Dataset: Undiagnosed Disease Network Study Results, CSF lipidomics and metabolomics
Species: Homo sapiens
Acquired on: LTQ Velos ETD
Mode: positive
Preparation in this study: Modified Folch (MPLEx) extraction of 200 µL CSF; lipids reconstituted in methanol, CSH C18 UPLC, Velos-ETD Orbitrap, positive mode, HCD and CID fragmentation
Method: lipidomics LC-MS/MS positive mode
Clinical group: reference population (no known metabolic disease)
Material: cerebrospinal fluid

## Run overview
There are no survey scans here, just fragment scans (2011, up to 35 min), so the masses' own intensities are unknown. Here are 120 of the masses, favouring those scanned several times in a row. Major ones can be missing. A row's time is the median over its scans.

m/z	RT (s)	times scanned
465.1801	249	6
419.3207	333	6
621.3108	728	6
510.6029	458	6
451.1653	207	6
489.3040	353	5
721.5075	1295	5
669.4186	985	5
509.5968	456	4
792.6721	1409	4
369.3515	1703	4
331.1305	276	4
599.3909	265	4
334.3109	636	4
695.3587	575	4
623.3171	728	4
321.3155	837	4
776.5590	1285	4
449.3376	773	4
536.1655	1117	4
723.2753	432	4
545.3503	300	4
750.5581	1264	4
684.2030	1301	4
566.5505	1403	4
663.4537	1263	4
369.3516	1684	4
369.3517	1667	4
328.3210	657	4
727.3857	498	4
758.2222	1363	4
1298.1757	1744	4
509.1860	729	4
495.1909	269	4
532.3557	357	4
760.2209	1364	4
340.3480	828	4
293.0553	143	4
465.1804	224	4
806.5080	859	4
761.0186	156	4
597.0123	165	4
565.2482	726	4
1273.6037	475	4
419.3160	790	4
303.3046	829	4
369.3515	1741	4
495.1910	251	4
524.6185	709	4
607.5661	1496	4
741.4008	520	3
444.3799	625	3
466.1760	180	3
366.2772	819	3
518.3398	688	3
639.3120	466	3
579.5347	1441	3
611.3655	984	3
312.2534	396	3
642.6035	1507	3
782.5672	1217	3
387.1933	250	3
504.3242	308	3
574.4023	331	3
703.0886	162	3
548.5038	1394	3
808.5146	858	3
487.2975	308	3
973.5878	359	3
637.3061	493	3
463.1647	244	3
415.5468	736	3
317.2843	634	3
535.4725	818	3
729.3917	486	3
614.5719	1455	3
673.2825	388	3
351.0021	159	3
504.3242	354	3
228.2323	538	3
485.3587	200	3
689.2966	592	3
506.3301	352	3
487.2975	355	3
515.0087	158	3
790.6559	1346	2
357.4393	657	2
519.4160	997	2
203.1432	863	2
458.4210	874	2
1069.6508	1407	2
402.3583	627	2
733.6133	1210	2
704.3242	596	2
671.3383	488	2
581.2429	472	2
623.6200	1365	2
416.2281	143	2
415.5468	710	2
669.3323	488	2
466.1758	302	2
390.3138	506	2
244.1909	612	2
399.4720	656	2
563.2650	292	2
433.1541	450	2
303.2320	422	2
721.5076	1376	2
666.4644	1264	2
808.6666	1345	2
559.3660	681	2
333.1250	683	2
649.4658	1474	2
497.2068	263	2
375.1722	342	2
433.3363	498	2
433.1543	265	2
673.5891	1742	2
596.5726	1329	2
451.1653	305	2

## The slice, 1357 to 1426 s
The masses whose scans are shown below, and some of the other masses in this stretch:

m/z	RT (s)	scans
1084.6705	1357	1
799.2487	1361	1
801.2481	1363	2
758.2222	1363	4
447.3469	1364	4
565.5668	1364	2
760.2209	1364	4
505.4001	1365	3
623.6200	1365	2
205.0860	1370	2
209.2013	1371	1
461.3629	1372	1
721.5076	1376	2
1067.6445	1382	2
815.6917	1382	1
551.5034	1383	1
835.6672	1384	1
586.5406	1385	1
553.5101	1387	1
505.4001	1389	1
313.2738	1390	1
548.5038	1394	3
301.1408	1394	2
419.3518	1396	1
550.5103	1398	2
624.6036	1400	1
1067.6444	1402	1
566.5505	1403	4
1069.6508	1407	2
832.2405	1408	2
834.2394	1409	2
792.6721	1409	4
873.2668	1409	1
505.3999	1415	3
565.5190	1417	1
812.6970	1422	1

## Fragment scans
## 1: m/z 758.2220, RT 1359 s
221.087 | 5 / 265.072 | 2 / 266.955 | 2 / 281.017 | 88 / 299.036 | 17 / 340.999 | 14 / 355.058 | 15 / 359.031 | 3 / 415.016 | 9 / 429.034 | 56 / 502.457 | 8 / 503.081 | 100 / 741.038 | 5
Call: Reads as siloxane background ion. This scan alone may not settle the call.

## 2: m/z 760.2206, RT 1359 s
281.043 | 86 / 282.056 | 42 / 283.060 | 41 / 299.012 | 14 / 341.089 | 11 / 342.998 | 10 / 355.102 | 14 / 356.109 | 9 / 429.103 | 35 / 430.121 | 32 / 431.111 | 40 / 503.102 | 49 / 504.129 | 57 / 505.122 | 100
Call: Reads as siloxane background ion. This scan alone may not settle the call.

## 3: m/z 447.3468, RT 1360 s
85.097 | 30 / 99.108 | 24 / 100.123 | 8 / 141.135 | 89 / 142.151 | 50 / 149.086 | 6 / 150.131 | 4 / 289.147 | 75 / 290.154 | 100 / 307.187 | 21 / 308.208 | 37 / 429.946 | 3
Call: Ion formula probably C28H47O4+. Much of the strong signal is not assigned to this ion.

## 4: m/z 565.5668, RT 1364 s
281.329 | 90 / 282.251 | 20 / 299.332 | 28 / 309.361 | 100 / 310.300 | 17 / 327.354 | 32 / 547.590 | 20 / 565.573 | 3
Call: Composition C36H73N2O2+; not identified further. This scan alone may not settle the call. Much of the strong signal is not assigned to this ion.

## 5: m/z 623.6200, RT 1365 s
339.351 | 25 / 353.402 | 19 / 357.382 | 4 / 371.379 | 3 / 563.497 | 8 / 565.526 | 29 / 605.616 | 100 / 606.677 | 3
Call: Reads as inorganic or metal-containing ion.

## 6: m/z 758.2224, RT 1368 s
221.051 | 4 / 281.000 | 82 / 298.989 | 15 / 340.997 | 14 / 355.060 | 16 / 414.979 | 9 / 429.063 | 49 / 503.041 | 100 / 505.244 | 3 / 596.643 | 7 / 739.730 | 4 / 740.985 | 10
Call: Reads as siloxane background ion. This scan alone may not settle the call.

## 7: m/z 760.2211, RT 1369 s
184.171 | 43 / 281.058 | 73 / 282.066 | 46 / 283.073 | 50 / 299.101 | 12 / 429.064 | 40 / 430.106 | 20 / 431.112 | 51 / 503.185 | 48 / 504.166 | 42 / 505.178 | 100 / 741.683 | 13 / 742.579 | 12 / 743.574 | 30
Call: Reads as siloxane background ion. This scan alone may not settle the call.

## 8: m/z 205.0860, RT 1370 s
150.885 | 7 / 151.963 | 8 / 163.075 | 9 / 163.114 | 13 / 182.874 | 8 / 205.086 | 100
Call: Ion formula probably C12H13O3+.

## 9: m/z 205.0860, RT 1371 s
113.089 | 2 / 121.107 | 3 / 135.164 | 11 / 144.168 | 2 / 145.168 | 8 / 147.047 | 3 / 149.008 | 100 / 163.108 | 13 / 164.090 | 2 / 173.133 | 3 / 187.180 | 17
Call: Ion formula probably C12H13O3+. This scan alone may not settle the call. Much of the strong signal is not assigned to this ion.

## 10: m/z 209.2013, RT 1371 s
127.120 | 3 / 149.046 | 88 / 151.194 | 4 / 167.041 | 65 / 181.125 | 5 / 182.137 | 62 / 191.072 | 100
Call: Reads as siloxane background ion.

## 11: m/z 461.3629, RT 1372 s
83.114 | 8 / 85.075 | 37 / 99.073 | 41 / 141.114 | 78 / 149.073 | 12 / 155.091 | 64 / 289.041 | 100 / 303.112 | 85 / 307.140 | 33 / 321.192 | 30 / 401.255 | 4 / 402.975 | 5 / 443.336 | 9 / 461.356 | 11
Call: Composition C29H49O4+; not identified further. This scan alone may not settle the call. Much of the strong signal is not assigned to this ion.

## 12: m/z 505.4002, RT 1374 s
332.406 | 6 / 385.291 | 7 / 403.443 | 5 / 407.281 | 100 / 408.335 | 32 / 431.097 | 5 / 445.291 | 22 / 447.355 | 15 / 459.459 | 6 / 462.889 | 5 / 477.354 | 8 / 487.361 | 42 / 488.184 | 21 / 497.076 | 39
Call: Ion formula probably C30H53N2O4+. This scan alone may not settle the call.

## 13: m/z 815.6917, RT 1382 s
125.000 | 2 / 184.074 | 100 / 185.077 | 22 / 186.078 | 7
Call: Probably SM 42:2;O2, C47H93N2O6P, as [M+H]+. What was isolated is the M+2 isotope of that ion.

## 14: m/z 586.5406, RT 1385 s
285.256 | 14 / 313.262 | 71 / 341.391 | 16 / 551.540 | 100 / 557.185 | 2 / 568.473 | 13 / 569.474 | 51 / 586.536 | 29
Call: Composition C35H72NO5+; not identified further. This scan alone may not settle the call. Much of the strong signal is not assigned to this ion.

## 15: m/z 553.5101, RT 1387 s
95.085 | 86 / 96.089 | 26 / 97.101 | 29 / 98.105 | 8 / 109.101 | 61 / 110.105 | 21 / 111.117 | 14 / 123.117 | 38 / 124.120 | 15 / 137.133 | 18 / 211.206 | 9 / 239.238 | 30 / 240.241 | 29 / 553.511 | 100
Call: Ion formula probably C35H67O4+. What was isolated is the M+2 isotope of that ion.

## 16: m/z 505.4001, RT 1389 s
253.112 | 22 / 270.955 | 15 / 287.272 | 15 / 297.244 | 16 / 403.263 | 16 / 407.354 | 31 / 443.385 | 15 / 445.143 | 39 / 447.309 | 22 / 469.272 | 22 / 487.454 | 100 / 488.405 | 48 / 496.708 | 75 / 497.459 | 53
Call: Ion formula probably C30H53N2O4+. This scan alone may not settle the call.

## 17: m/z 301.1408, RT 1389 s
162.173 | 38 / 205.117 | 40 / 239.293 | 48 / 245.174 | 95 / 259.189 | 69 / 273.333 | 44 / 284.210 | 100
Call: Ion formula probably C16H22NaO4+. This ion alone may not settle the call.

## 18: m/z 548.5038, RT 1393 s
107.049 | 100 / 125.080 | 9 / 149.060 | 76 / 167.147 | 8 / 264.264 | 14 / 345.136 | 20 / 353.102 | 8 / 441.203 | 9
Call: Likely Irganox 1076, CCCCCCCCCCCCCCCCCCOC(=O)CCc1cc(C(C)(C)C)c(O)c(C(C)(C)C)c1 or a close isomer (C35H62O3, [M+NH4]+). This scan alone may not settle the call.
Assigned peaks:
149.060 C9H9O2+
107.049 C7H7O+

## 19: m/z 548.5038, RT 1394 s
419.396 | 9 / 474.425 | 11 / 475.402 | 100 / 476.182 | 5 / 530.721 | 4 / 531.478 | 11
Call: Composition C35H66NO3+; not identified further. This scan alone may not settle the call.

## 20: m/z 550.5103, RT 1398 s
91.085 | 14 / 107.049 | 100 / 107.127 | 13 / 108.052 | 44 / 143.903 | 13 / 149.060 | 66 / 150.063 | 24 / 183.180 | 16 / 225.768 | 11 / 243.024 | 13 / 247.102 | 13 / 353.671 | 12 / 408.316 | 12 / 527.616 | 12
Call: Composition C35H66NO3+; not identified further. What was isolated is the M+2 isotope of that ion.

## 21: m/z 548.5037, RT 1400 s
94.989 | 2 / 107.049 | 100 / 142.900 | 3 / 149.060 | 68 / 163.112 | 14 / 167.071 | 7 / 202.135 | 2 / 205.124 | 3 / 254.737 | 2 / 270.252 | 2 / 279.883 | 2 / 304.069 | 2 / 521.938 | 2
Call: Likely Irganox 1076, CCCCCCCCCCCCCCCCCCOC(=O)CCc1cc(C(C)(C)C)c(O)c(C(C)(C)C)c1 or a close isomer (C35H62O3, [M+NH4]+). Likely class: Fatty Acyls.
Assigned peaks:
167.071 C9H11O3+
163.112 C11H15O+
149.060 C9H9O2+
107.049 C7H7O+

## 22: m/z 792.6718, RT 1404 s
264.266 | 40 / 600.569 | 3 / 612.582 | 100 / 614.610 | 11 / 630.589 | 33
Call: Probably HexCer 42:2;O2, C48H91NO8, as [M+H-H2O]+. This scan alone may not settle the call.
Assigned peaks:
614.610 C38H80NO4+
612.582 C42H76O2+•

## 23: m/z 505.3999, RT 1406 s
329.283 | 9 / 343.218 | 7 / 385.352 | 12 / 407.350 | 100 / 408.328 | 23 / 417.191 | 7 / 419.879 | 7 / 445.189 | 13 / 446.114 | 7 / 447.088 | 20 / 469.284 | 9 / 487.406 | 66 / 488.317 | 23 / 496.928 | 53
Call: Ion formula probably C30H53N2O4+. This scan alone may not settle the call.

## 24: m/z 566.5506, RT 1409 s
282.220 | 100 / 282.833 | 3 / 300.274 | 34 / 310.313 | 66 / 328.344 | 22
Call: Ion formula probably C36H72NO3+.

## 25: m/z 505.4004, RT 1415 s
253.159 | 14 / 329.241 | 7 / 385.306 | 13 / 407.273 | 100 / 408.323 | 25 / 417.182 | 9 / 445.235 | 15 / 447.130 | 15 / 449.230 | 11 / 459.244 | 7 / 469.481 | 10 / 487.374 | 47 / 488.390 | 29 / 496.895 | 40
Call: Ion formula probably C30H53N2O4+. This scan alone may not settle the call. Much of the strong signal is not assigned to this ion.

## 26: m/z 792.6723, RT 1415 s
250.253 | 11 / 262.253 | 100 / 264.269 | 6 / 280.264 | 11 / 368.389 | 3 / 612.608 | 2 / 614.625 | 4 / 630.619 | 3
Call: Tentatively the lipid HexCer 42:2;O2 (C48H91NO8, [M+H-H2O]+).
Assigned peaks:
614.625 C42H80NO+
280.264 C18H34NO+
264.269 C18H34N+
262.253 C18H32N+
250.253 C17H32N+

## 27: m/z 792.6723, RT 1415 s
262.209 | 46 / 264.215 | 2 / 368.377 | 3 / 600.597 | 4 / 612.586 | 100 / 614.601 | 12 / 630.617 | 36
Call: Tentatively the lipid HexCer 42:2;O2 (C48H91NO8, [M+H-H2O]+).
Assigned peaks:
630.617 C42H80NO2+
614.601 C42H78O2+•
612.586 C42H76O2+•

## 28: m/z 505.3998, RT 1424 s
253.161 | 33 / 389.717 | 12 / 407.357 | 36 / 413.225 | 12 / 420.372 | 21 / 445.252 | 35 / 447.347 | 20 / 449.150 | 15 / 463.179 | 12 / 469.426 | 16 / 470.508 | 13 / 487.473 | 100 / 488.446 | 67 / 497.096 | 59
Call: Ion formula probably C30H53N2O4+. This scan alone may not settle the call.

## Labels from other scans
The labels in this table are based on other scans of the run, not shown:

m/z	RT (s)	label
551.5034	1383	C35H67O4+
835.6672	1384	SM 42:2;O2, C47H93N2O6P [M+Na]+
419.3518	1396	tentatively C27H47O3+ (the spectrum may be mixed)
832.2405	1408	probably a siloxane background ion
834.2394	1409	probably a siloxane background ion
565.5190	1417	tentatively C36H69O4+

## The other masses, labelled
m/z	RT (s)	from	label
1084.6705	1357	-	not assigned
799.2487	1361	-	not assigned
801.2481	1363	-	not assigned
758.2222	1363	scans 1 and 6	probably a siloxane background ion
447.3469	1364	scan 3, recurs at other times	tentatively C28H47O4+ (the spectrum may be mixed) (perhaps background, or a peak's tail)
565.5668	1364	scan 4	probably C36H73N2O2+ (the spectrum may be mixed)
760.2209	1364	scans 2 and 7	probably a siloxane background ion
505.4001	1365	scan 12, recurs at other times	tentatively C30H53N2O4+ (perhaps background, or a peak's tail)
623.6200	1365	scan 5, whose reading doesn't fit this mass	not assigned
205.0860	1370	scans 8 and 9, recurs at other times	tentatively C12H13O3+ (perhaps background, or a peak's tail)
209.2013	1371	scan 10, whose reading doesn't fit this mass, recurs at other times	not assigned (perhaps background, or a peak's tail)
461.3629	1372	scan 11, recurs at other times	probably C29H49O4+ (the spectrum may be mixed) (perhaps background, or a peak's tail)
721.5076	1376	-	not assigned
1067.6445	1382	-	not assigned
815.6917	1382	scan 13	perhaps an isotope peak of C47H94N2O6P+
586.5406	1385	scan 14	probably C35H72NO5+ (the spectrum may be mixed)
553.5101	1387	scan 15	perhaps an isotope peak of C35H67O4+
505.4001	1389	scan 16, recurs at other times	tentatively C30H53N2O4+ (perhaps background, or a peak's tail)
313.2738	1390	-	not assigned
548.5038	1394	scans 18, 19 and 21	likely Irganox 1076 or an isomer, C35H62O3 [M+NH4]+, usually a lab contaminant
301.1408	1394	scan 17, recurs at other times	tentatively C16H22NaO4+ (perhaps background, or a peak's tail)
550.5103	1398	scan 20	perhaps an isotope peak of C35H66NO3+
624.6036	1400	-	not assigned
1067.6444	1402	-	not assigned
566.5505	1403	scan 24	tentatively C36H72NO3+
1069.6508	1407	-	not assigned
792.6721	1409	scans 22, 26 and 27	likely HexCer 42:2;O2, C48H91NO8 [M+H-H2O]+
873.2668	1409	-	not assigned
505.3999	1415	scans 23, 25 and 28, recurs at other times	tentatively C30H53N2O4+ (perhaps background, or a peak's tail)
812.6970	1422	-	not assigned